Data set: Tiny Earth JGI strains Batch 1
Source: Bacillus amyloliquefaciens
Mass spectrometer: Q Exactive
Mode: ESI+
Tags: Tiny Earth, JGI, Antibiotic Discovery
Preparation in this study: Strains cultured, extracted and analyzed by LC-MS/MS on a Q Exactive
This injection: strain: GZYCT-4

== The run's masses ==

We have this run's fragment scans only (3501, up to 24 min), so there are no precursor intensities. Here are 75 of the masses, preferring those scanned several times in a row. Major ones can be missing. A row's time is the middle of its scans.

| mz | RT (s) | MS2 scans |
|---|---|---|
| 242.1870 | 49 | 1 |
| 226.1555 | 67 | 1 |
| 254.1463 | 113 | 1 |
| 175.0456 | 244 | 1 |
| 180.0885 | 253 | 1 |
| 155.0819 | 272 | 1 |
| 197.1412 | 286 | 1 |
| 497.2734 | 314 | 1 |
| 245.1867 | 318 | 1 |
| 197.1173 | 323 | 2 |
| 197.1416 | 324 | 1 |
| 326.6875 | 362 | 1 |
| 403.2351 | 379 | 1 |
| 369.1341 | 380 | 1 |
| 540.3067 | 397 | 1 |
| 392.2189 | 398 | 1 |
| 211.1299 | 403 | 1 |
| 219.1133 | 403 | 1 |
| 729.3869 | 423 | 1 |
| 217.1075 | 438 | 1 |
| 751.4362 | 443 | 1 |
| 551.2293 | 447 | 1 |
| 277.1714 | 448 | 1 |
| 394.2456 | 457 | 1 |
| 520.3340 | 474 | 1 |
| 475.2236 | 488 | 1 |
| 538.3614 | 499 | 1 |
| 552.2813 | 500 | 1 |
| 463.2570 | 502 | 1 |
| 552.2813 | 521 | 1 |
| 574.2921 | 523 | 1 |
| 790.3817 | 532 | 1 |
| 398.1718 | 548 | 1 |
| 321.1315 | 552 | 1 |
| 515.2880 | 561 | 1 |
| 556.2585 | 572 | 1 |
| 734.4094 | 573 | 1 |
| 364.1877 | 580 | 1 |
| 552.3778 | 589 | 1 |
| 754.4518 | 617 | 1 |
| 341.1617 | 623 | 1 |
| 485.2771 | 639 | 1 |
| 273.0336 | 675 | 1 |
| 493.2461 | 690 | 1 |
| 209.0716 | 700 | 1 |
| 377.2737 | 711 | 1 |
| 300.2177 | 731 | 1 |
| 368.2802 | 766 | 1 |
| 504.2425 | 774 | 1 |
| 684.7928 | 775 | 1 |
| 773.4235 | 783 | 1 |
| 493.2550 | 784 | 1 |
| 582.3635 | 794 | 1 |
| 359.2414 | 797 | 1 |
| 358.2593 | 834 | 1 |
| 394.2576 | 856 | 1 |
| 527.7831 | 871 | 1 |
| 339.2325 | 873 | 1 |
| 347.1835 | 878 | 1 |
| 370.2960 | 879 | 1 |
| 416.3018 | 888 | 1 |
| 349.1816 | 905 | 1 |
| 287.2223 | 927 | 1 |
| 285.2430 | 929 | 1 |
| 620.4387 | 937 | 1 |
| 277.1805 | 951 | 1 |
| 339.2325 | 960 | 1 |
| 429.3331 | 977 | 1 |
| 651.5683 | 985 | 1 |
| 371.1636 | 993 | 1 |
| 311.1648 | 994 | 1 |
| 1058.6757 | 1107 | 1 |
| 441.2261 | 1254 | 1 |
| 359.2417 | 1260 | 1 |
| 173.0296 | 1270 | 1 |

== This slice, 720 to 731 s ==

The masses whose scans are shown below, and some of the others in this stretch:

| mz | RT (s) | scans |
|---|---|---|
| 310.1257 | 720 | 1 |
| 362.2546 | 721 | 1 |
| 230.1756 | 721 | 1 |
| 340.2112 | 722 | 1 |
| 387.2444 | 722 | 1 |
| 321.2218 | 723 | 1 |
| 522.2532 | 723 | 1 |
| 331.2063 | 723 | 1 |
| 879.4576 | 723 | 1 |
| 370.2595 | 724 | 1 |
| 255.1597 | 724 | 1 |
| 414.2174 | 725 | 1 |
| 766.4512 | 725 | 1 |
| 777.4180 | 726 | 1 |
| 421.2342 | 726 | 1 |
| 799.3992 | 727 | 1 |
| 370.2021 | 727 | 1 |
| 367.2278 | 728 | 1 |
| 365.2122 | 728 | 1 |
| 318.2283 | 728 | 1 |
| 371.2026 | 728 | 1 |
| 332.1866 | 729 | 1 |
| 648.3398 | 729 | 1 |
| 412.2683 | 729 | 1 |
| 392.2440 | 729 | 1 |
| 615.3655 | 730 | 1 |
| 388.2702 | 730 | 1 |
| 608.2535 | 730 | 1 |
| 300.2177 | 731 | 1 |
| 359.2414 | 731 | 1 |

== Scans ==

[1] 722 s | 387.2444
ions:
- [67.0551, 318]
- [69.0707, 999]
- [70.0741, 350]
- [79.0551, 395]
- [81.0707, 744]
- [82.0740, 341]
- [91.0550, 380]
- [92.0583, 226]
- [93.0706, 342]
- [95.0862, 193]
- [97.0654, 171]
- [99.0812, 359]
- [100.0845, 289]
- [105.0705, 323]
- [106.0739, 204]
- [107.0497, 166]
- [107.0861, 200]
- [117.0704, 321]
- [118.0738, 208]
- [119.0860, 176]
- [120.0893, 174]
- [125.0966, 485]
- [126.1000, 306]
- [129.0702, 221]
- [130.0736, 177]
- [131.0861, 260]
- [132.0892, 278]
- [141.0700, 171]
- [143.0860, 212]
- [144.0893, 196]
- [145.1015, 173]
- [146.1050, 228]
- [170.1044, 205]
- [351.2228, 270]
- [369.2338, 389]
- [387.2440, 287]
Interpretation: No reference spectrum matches. No formula scored well. Precursor loses H2O to 369.2338, 2 H2O to 351.2228. Fragments with one fitting formula: 170.1044 C6H12N5O+, 145.1015 C11H13+, 143.0860 C11H11+, 141.0700 C11H9+, 131.0861 C10H11+, 129.0702 C10H9+, 125.0966 C8H13O+, 119.0860 C9H11+, 117.0704 C9H9+, 107.0861 C8H11+, 107.0497 C7H7O+, 105.0705 C8H9+, 99.0812 C6H11O+, 97.0654 C6H9O+, 95.0862 C7H11+, 93.0706 C7H9+, 91.0550 C7H7+.

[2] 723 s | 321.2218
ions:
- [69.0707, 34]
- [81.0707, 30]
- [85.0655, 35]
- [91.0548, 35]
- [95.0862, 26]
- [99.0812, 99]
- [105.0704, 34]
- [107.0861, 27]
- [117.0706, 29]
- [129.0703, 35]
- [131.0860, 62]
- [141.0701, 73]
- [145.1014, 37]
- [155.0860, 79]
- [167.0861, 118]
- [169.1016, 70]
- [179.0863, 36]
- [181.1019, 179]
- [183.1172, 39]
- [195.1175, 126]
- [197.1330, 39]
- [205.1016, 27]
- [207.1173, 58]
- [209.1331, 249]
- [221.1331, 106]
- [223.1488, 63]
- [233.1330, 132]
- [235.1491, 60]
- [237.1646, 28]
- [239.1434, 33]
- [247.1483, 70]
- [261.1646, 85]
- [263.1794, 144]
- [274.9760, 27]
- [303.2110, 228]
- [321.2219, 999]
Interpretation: The ion is best explained as C23H29O+.
Peak formulas, by exact mass:
  m/z 69.0707 C5H9+
  m/z 81.0707 C6H9+
  m/z 85.0655 C5H9O+
  m/z 91.0548 C7H7+
  m/z 95.0862 C7H11+
  m/z 99.0812 C6H11O+
  m/z 105.0704 C8H9+
  m/z 107.0861 C8H11+
  m/z 117.0706 C9H9+
  m/z 129.0703 C10H9+ (C13H20O lost)
  m/z 131.0860 C10H11+ (C13H18O lost)
  m/z 141.0701 C11H9+ (C12H20O lost)
  m/z 145.1014 C11H13+ (C12H16O lost)
  m/z 155.0860 C12H11+ (C11H18O lost)
  m/z 167.0861 C13H11+ (C10H18O lost)
  m/z 169.1016 C13H13+ (C10H16O lost)
  m/z 179.0863 C14H11+ (C9H18O lost)
  m/z 181.1019 C14H13+ (C9H16O lost)
  m/z 183.1172 C14H15+ (C9H14O lost)
  m/z 195.1175 C15H15+ (C8H14O lost)
  m/z 197.1330 C15H17+ (C8H12O lost)
  m/z 205.1016 C16H13+ (C7H16O lost)
  m/z 207.1173 C16H15+ (C7H14O lost)
  m/z 209.1331 C16H17+ (C7H12O lost)
  m/z 221.1331 C17H17+ (C6H12O lost)
  m/z 223.1488 C17H19+ (C6H10O lost)
  m/z 233.1330 C18H17+ (C5H12O lost)
  m/z 235.1491 C18H19+ (C5H10O lost)
  m/z 237.1646 C18H21+ (C5H8O lost)
  m/z 239.1434 C17H19O+ (C6H10 lost)
  m/z 247.1483 C19H19+ (C4H10O lost)
  m/z 261.1646 C20H21+ (C3H8O lost)
  m/z 303.2110 C23H27+ (H2O lost)
  m/z 321.2219 C23H29O+ precursor

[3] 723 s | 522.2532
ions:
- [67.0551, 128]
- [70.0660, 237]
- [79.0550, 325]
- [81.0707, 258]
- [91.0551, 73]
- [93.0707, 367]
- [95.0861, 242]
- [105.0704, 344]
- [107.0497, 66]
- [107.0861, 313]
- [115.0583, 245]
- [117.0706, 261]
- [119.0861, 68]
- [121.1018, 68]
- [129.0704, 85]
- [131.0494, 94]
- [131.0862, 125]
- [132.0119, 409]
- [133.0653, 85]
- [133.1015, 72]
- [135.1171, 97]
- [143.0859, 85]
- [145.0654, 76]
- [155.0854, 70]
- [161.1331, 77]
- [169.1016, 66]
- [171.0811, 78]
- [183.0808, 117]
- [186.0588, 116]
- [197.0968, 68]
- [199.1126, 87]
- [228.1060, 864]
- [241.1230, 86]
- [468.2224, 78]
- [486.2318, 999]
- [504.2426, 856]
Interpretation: Composition C27H40NO7S+; not identified further.
Peak formulas, by exact mass:
  m/z 67.0551 C5H7+
  m/z 70.0660 C4H8N+
  m/z 79.0550 C6H7+
  m/z 81.0707 C6H9+
  m/z 91.0551 C7H7+
  m/z 93.0707 C7H9+
  m/z 95.0861 C7H11+
  m/z 105.0704 C8H9+
  m/z 107.0497 C7H7O+
  m/z 107.0861 C8H11+
  m/z 115.0583 C6H11S+
  m/z 117.0706 C9H9+
  m/z 119.0861 C9H11+
  m/z 121.1018 C9H13+
  m/z 129.0704 C10H9+
  m/z 131.0494 C9H7O+
  m/z 131.0862 C10H11+
  m/z 132.0119 C4H6NO2S+
  m/z 133.0653 C9H9O+
  m/z 133.1015 C10H13+
  m/z 135.1171 C10H15+
  m/z 143.0859 C11H11+
  m/z 145.0654 C10H9O+
  m/z 155.0854 C12H11+
  m/z 161.1331 C12H17+
  m/z 169.1016 C13H13+
  m/z 171.0811 C12H11O+
  m/z 183.0808 C13H11O+
  m/z 186.0588 C8H12NO2S+
  m/z 197.0968 C14H13O+
  m/z 199.1126 C14H15O+
  m/z 228.1060 C11H18NO2S+
  m/z 241.1230 C16H17O2+
  m/z 468.2224 C27H34NO4S+ (3 H2O lost)
  m/z 486.2318 C27H36NO5S+ (2 H2O lost)
  m/z 504.2426 C27H38NO6S+ (H2O lost)

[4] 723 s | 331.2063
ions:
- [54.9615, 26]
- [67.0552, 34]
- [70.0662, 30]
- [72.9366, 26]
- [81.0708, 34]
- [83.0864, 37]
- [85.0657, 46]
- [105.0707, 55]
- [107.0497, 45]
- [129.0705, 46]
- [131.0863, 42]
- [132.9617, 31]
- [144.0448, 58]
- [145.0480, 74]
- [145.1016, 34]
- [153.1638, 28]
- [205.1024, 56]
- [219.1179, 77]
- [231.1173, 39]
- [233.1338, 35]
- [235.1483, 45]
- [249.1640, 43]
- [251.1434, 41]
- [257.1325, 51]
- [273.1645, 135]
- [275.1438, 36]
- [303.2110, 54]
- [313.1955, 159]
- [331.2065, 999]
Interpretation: The ion is best explained as C24H27O+.
Peak formulas, by exact mass:
  m/z 67.0552 C5H7+
  m/z 81.0708 C6H9+
  m/z 83.0864 C6H11+
  m/z 85.0657 C5H9O+
  m/z 105.0707 C8H9+
  m/z 107.0497 C7H7O+
  m/z 129.0705 C10H9+
  m/z 131.0863 C10H11+
  m/z 145.1016 C11H13+ (C13H14O lost)
  m/z 205.1024 C16H13+ (C8H14O lost)
  m/z 219.1179 C17H15+ (C7H12O lost)
  m/z 231.1173 C18H15+ (C6H12O lost)
  m/z 233.1338 C18H17+ (C6H10O lost)
  m/z 235.1483 C18H19+ (C6H8O lost)
  m/z 249.1640 C19H21+ (C5H6O lost)
  m/z 251.1434 C18H19O+ (C6H8 lost)
  m/z 257.1325 C20H17+ (C4H10O lost)
  m/z 273.1645 C21H21+ (C3H6O lost)
  m/z 275.1438 C20H19O+ (C4H8 lost)
  m/z 303.2110 C23H27+ (CO lost)
  m/z 313.1955 C24H25+ (H2O lost)
  m/z 331.2065 C24H27O+ precursor

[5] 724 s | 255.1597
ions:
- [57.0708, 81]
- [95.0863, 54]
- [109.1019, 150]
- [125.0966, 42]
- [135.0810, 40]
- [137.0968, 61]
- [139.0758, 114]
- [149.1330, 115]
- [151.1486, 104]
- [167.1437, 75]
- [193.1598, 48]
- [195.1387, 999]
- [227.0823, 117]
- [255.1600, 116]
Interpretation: Composition C14H23O4+; not identified further.
Peak formulas, by exact mass:
  m/z 57.0708 C4H9+ (C10H14O4 lost)
  m/z 95.0863 C7H11+ (C7H12O4 lost)
  m/z 109.1019 C8H13+ (C6H10O4 lost)
  m/z 125.0966 C8H13O+ (C6H10O3 lost)
  m/z 135.0810 C9H11O+ (C5H12O3 lost)
  m/z 137.0968 C9H13O+ (C5H10O3 lost)
  m/z 139.0758 C8H11O2+ (C6H12O2 lost)
  m/z 149.1330 C11H17+ (C3H6O4 lost)
  m/z 151.1486 C11H19+ (C3H4O4 lost)
  m/z 167.1437 C11H19O+ (C3H4O3 lost)
  m/z 193.1598 C13H21O+ (CH2O3 lost)
  m/z 195.1387 C12H19O2+ (C2H4O2 lost)
  m/z 255.1600 C14H23O4+ precursor

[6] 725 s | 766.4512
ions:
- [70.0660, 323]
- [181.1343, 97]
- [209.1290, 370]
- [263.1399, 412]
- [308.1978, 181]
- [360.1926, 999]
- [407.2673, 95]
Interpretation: Ion C40H60N7O8+, likely [M+H]+ of C40H59N7O8; structure open.
Peak formulas, by exact mass:
  m/z 70.0660 C4H8N+
  m/z 181.1343 C10H17N2O+
  m/z 209.1290 C11H17N2O2+
  m/z 263.1399 C14H19N2O3+
  m/z 308.1978 C16H26N3O3+
  m/z 360.1926 C19H26N3O4+
  m/z 407.2673 C21H35N4O4+

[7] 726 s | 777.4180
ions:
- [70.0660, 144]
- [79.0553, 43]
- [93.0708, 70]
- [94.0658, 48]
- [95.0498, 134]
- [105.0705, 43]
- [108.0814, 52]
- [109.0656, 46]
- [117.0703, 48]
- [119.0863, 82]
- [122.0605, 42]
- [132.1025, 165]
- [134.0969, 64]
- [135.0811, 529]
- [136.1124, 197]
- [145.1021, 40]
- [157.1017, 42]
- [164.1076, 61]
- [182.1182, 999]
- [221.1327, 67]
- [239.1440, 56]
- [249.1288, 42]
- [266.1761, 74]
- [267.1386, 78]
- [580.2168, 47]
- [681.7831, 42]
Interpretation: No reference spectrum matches. No formula scored well. Fragments with one fitting formula: 164.1076 C10H14NO+, 136.1124 C9H14N+, 135.0811 C9H11O+, 134.0969 C9H12N+, 132.1025 C6H14NO2+, 119.0863 C9H11+, 108.0814 C7H10N+, 95.0498 C6H7O+.

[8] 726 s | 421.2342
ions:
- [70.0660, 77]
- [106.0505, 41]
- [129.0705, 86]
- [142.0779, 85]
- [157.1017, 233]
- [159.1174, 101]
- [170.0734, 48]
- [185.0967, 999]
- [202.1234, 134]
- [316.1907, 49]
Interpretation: Ion formula probably C22H33N2O6+.
Peak formulas, by exact mass:
  m/z 70.0660 C4H8N+
  m/z 106.0505 C3H8NO3+
  m/z 129.0705 C10H9+
  m/z 157.1017 C12H13+
  m/z 159.1174 C12H15+
  m/z 185.0967 C13H13O+
  m/z 202.1234 C13H16NO+

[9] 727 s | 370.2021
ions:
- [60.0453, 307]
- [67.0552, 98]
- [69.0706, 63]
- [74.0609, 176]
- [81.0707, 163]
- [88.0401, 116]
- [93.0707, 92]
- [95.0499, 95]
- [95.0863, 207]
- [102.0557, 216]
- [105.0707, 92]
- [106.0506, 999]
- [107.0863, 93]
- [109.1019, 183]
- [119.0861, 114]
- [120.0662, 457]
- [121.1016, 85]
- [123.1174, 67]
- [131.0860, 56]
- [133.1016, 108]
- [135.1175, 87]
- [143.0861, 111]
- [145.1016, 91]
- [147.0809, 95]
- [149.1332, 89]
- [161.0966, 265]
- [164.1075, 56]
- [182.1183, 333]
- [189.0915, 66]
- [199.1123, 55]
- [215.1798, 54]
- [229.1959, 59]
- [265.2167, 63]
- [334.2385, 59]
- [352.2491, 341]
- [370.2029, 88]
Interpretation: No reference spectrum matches. No formula scored well. Fragments with one fitting formula: 164.1075 C10H14NO+, 149.1332 C11H17+, 145.1016 C11H13+, 143.0861 C11H11+, 135.1175 C10H15+, 133.1016 C10H13+, 131.0860 C10H11+, 123.1174 C9H15+, 121.1016 C9H13+, 120.0662 C4H10NO3+, 119.0861 C9H11+, 109.1019 C8H13+, 107.0863 C8H11+, 106.0506 C3H8NO3+, 105.0707 C8H9+, 102.0557 C4H8NO2+, 95.0863 C7H11+, 95.0499 C6H7O+, 93.0707 C7H9+, 88.0401 C3H6NO2+, 69.0706 C5H9+.

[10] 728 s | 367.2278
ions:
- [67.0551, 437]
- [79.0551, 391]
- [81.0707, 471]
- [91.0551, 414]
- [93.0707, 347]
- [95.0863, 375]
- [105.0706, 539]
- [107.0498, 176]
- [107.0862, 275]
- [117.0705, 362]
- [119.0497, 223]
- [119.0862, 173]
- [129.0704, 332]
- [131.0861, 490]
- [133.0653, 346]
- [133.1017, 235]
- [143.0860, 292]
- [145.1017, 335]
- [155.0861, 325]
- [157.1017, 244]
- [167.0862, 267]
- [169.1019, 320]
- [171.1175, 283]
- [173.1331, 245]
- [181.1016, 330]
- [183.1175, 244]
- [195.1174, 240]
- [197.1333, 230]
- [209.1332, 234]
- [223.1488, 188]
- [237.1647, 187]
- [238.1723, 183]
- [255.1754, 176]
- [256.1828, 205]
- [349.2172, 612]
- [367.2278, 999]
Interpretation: Composition C24H31O3+; not identified further.
Peak formulas, by exact mass:
  m/z 67.0551 C5H7+
  m/z 79.0551 C6H7+
  m/z 81.0707 C6H9+
  m/z 91.0551 C7H7+
  m/z 93.0707 C7H9+
  m/z 95.0863 C7H11+
  m/z 105.0706 C8H9+
  m/z 107.0498 C7H7O+
  m/z 107.0862 C8H11+
  m/z 117.0705 C9H9+
  m/z 119.0497 C8H7O+
  m/z 119.0862 C9H11+
  m/z 129.0704 C10H9+
  m/z 131.0861 C10H11+
  m/z 133.0653 C9H9O+
  m/z 133.1017 C10H13+
  m/z 143.0860 C11H11+
  m/z 145.1017 C11H13+
  m/z 155.0861 C12H11+
  m/z 157.1017 C12H13+
  m/z 167.0862 C13H11+
  m/z 169.1019 C13H13+ (C11H18O3 lost)
  m/z 171.1175 C13H15+ (C11H16O3 lost)
  m/z 173.1331 C13H17+ (C11H14O3 lost)
  m/z 181.1016 C14H13+ (C10H18O3 lost)
  m/z 183.1175 C14H15+ (C10H16O3 lost)
  m/z 195.1174 C15H15+ (C9H16O3 lost)
  m/z 197.1333 C15H17+ (C9H14O3 lost)
  m/z 209.1332 C16H17+ (C8H14O3 lost)
  m/z 223.1488 C17H19+ (C7H12O3 lost)
  m/z 237.1647 C18H21+ (C6H10O3 lost)
  m/z 238.1723 C18H22+•
  m/z 255.1754 C18H23O+ (C6H8O2 lost)
  m/z 256.1828 C18H24O+•
  m/z 349.2172 C24H29O2+ (H2O lost)
  m/z 367.2278 C24H31O3+ precursor

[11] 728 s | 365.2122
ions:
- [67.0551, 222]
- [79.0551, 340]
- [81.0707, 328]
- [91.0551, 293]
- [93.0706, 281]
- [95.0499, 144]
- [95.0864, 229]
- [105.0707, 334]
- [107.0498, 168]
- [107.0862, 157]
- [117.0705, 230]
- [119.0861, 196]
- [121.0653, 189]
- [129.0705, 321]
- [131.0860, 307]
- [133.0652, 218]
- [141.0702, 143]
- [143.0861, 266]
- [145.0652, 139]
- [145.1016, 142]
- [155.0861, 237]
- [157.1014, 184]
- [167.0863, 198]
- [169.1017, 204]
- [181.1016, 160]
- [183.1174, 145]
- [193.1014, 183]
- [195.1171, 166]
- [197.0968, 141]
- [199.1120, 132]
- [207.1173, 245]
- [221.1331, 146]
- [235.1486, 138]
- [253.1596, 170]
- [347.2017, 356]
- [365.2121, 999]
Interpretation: Composition C24H29O3+; not identified further.
Peak formulas, by exact mass:
  m/z 67.0551 C5H7+
  m/z 79.0551 C6H7+
  m/z 81.0707 C6H9+
  m/z 91.0551 C7H7+
  m/z 93.0706 C7H9+
  m/z 95.0499 C6H7O+
  m/z 95.0864 C7H11+
  m/z 105.0707 C8H9+
  m/z 107.0498 C7H7O+
  m/z 107.0862 C8H11+
  m/z 117.0705 C9H9+
  m/z 119.0861 C9H11+
  m/z 121.0653 C8H9O+
  m/z 129.0705 C10H9+
  m/z 131.0860 C10H11+
  m/z 133.0652 C9H9O+
  m/z 141.0702 C11H9+
  m/z 143.0861 C11H11+
  m/z 145.0652 C10H9O+
  m/z 145.1016 C11H13+
  m/z 155.0861 C12H11+
  m/z 157.1014 C12H13+
  m/z 167.0863 C13H11+ (C11H18O3 lost)
  m/z 169.1017 C13H13+ (C11H16O3 lost)
  m/z 181.1016 C14H13+ (C10H16O3 lost)
  m/z 183.1174 C14H15+ (C10H14O3 lost)
  m/z 193.1014 C15H13+ (C9H16O3 lost)
  m/z 195.1171 C15H15+ (C9H14O3 lost)
  m/z 197.0968 C14H13O+ (C10H16O2 lost)
  m/z 199.1120 C14H15O+ (C10H14O2 lost)
  m/z 207.1173 C16H15+ (C8H14O3 lost)
  m/z 221.1331 C17H17+ (C7H12O3 lost)
  m/z 235.1486 C18H19+ (C6H10O3 lost)
  m/z 253.1596 C18H21O+ (C6H8O2 lost)
  m/z 347.2017 C24H27O2+ (H2O lost)
  m/z 365.2121 C24H29O3+ precursor

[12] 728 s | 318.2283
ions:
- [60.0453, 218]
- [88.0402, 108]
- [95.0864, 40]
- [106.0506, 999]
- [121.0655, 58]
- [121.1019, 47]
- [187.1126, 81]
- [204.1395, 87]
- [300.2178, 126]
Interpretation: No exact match. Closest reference: 3-hydroxyhexadecanoyl serine, CCCCCCCCCCCCCC(O)CC(=O)NC(CO)C(=O)O ([M+H]+ 360.2744), shifted by -42.0470 (-C3H6). Likely C16H31NO5, observed as [M+H]+. Likely change: C3H6 fewer (shorter chain). The link is tentative.
Peak formulas, by exact mass:
  m/z 60.0453 C2H6NO+
  m/z 88.0402 C3H6NO2+
  m/z 95.0864 C7H11+
  m/z 106.0506 C3H8NO3+
  m/z 121.1019 C9H13+
  m/z 300.2178 C16H30NO4+ (H2O lost)

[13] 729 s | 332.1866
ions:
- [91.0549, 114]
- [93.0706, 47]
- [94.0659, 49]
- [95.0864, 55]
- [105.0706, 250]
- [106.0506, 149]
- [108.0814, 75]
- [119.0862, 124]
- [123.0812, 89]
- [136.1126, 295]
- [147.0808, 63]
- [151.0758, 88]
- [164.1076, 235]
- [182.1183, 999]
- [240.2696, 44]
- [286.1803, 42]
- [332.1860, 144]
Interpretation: Composition C19H26NO4+; not identified further.
Peak formulas, by exact mass:
  m/z 91.0549 C7H7+
  m/z 93.0706 C7H9+
  m/z 94.0659 C6H8N+
  m/z 95.0864 C7H11+
  m/z 105.0706 C8H9+
  m/z 106.0506 C3H8NO3+
  m/z 108.0814 C7H10N+
  m/z 119.0862 C9H11+
  m/z 123.0812 C8H11O+
  m/z 136.1126 C9H14N+ (C10H12O4 lost)
  m/z 147.0808 C10H11O+ (C9H15NO3 lost)
  m/z 151.0758 C9H11O2+ (C10H15NO2 lost)
  m/z 164.1076 C10H14NO+ (C9H12O3 lost)
  m/z 182.1183 C10H16NO2+ (C9H10O2 lost)
  m/z 286.1803 C18H24NO2+ (CH2O2 lost)
  m/z 332.1860 C19H26NO4+ precursor

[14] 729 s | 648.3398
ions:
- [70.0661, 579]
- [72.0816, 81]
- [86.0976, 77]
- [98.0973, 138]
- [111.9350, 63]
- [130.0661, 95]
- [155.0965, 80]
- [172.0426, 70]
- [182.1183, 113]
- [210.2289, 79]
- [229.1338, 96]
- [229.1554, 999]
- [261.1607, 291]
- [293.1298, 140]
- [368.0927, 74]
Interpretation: Ion C35H46N5O7+, likely [M+H]+ of C35H45N5O7; structure open.
Peak formulas, by exact mass:
  m/z 70.0661 C4H8N+
  m/z 72.0816 C4H10N+
  m/z 86.0976 C5H12N+
  m/z 98.0973 C6H12N+
  m/z 130.0661 C9H8N+
  m/z 182.1183 C10H16NO2+
  m/z 229.1338 C14H17N2O+
  m/z 229.1554 C11H21N2O3+
  m/z 261.1607 C15H21N2O2+
  m/z 293.1298 C18H17N2O2+

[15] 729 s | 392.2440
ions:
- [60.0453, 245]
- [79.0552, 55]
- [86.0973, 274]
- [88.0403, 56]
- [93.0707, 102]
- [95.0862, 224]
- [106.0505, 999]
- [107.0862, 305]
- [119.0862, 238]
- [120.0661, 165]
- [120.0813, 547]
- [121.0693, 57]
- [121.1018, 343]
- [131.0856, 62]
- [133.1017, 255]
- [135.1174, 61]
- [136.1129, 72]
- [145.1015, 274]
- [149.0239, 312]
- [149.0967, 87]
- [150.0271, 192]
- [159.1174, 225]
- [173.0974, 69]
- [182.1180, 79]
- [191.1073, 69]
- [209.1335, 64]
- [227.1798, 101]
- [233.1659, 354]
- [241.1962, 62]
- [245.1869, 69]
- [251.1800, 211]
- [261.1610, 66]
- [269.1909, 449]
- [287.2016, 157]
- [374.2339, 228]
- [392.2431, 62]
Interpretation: Ion C22H34NO5+, likely [M+H]+ of C22H33NO5; structure open.
Peak formulas, by exact mass:
  m/z 60.0453 C2H6NO+
  m/z 79.0552 C6H7+
  m/z 86.0973 C5H12N+
  m/z 88.0403 C3H6NO2+
  m/z 93.0707 C7H9+
  m/z 95.0862 C7H11+
  m/z 106.0505 C3H8NO3+
  m/z 107.0862 C8H11+
  m/z 119.0862 C9H11+
  m/z 120.0661 C4H10NO3+
  m/z 120.0813 C8H10N+
  m/z 121.1018 C9H13+
  m/z 131.0856 C10H11+
  m/z 133.1017 C10H13+
  m/z 135.1174 C10H15+
  m/z 136.1129 C9H14N+
  m/z 145.1015 C11H13+
  m/z 149.0239 C8H5O3+
  m/z 149.0967 C10H13O+
  m/z 159.1174 C12H15+
  m/z 173.0974 C12H13O+
  m/z 182.1180 C10H16NO2+
  m/z 191.1073 C12H15O2+
  m/z 209.1335 C16H17+
  m/z 227.1798 C17H23+ (C5H11NO5 lost)
  m/z 241.1962 C18H25+ (C4H9NO5 lost)
  m/z 251.1800 C19H23+
  m/z 269.1909 C19H25O+ (C3H9NO4 lost)
  m/z 287.2016 C19H27O2+ (C3H7NO3 lost)
  m/z 374.2339 C22H32NO4+ (H2O lost)
  m/z 392.2431 C22H34NO5+ precursor

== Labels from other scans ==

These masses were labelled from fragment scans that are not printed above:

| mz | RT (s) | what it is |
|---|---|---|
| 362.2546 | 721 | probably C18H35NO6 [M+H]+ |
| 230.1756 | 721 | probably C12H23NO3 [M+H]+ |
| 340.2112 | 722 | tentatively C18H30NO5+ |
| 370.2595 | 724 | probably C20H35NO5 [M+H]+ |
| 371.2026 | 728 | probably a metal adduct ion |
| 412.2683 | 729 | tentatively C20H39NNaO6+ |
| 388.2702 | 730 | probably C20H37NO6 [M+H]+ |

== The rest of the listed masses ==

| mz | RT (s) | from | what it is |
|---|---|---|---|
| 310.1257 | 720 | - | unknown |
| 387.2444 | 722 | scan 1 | unknown |
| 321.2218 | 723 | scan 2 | C23H29O+ |
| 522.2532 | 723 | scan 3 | C27H40NO7S+ |
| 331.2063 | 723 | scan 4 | C24H27O+ |
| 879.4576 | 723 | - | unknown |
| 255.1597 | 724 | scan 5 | C14H23O4+ |
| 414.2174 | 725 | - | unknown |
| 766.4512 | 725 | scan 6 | probably C40H59N7O8 [M+H]+ |
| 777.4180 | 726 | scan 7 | unknown |
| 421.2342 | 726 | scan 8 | tentatively C22H33N2O6+ |
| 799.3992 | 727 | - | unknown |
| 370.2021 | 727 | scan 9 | unknown |
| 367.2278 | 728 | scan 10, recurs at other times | C24H31O3+ (perhaps background, or a peak's tail) |
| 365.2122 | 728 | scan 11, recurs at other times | C24H29O3+ (perhaps background, or a peak's tail) |
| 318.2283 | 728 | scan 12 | probably C16H31NO5 [M+H]+ |
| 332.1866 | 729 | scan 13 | C19H26NO4+ |
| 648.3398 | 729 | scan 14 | probably C35H45N5O7 [M+H]+ |
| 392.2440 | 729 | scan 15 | probably C22H33NO5 [M+H]+ |
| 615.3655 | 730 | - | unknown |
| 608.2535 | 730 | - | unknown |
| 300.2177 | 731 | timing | probably [M+H-H2O]+ of the molecule that gives 318.2283 (C16H31NO5) |
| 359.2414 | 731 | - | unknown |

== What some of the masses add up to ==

- At 728 s, 2 masses probably come from one molecule, C16H31NO5: 318.2283 [M+H]+ and 300.2177 [M+H-H2O]+.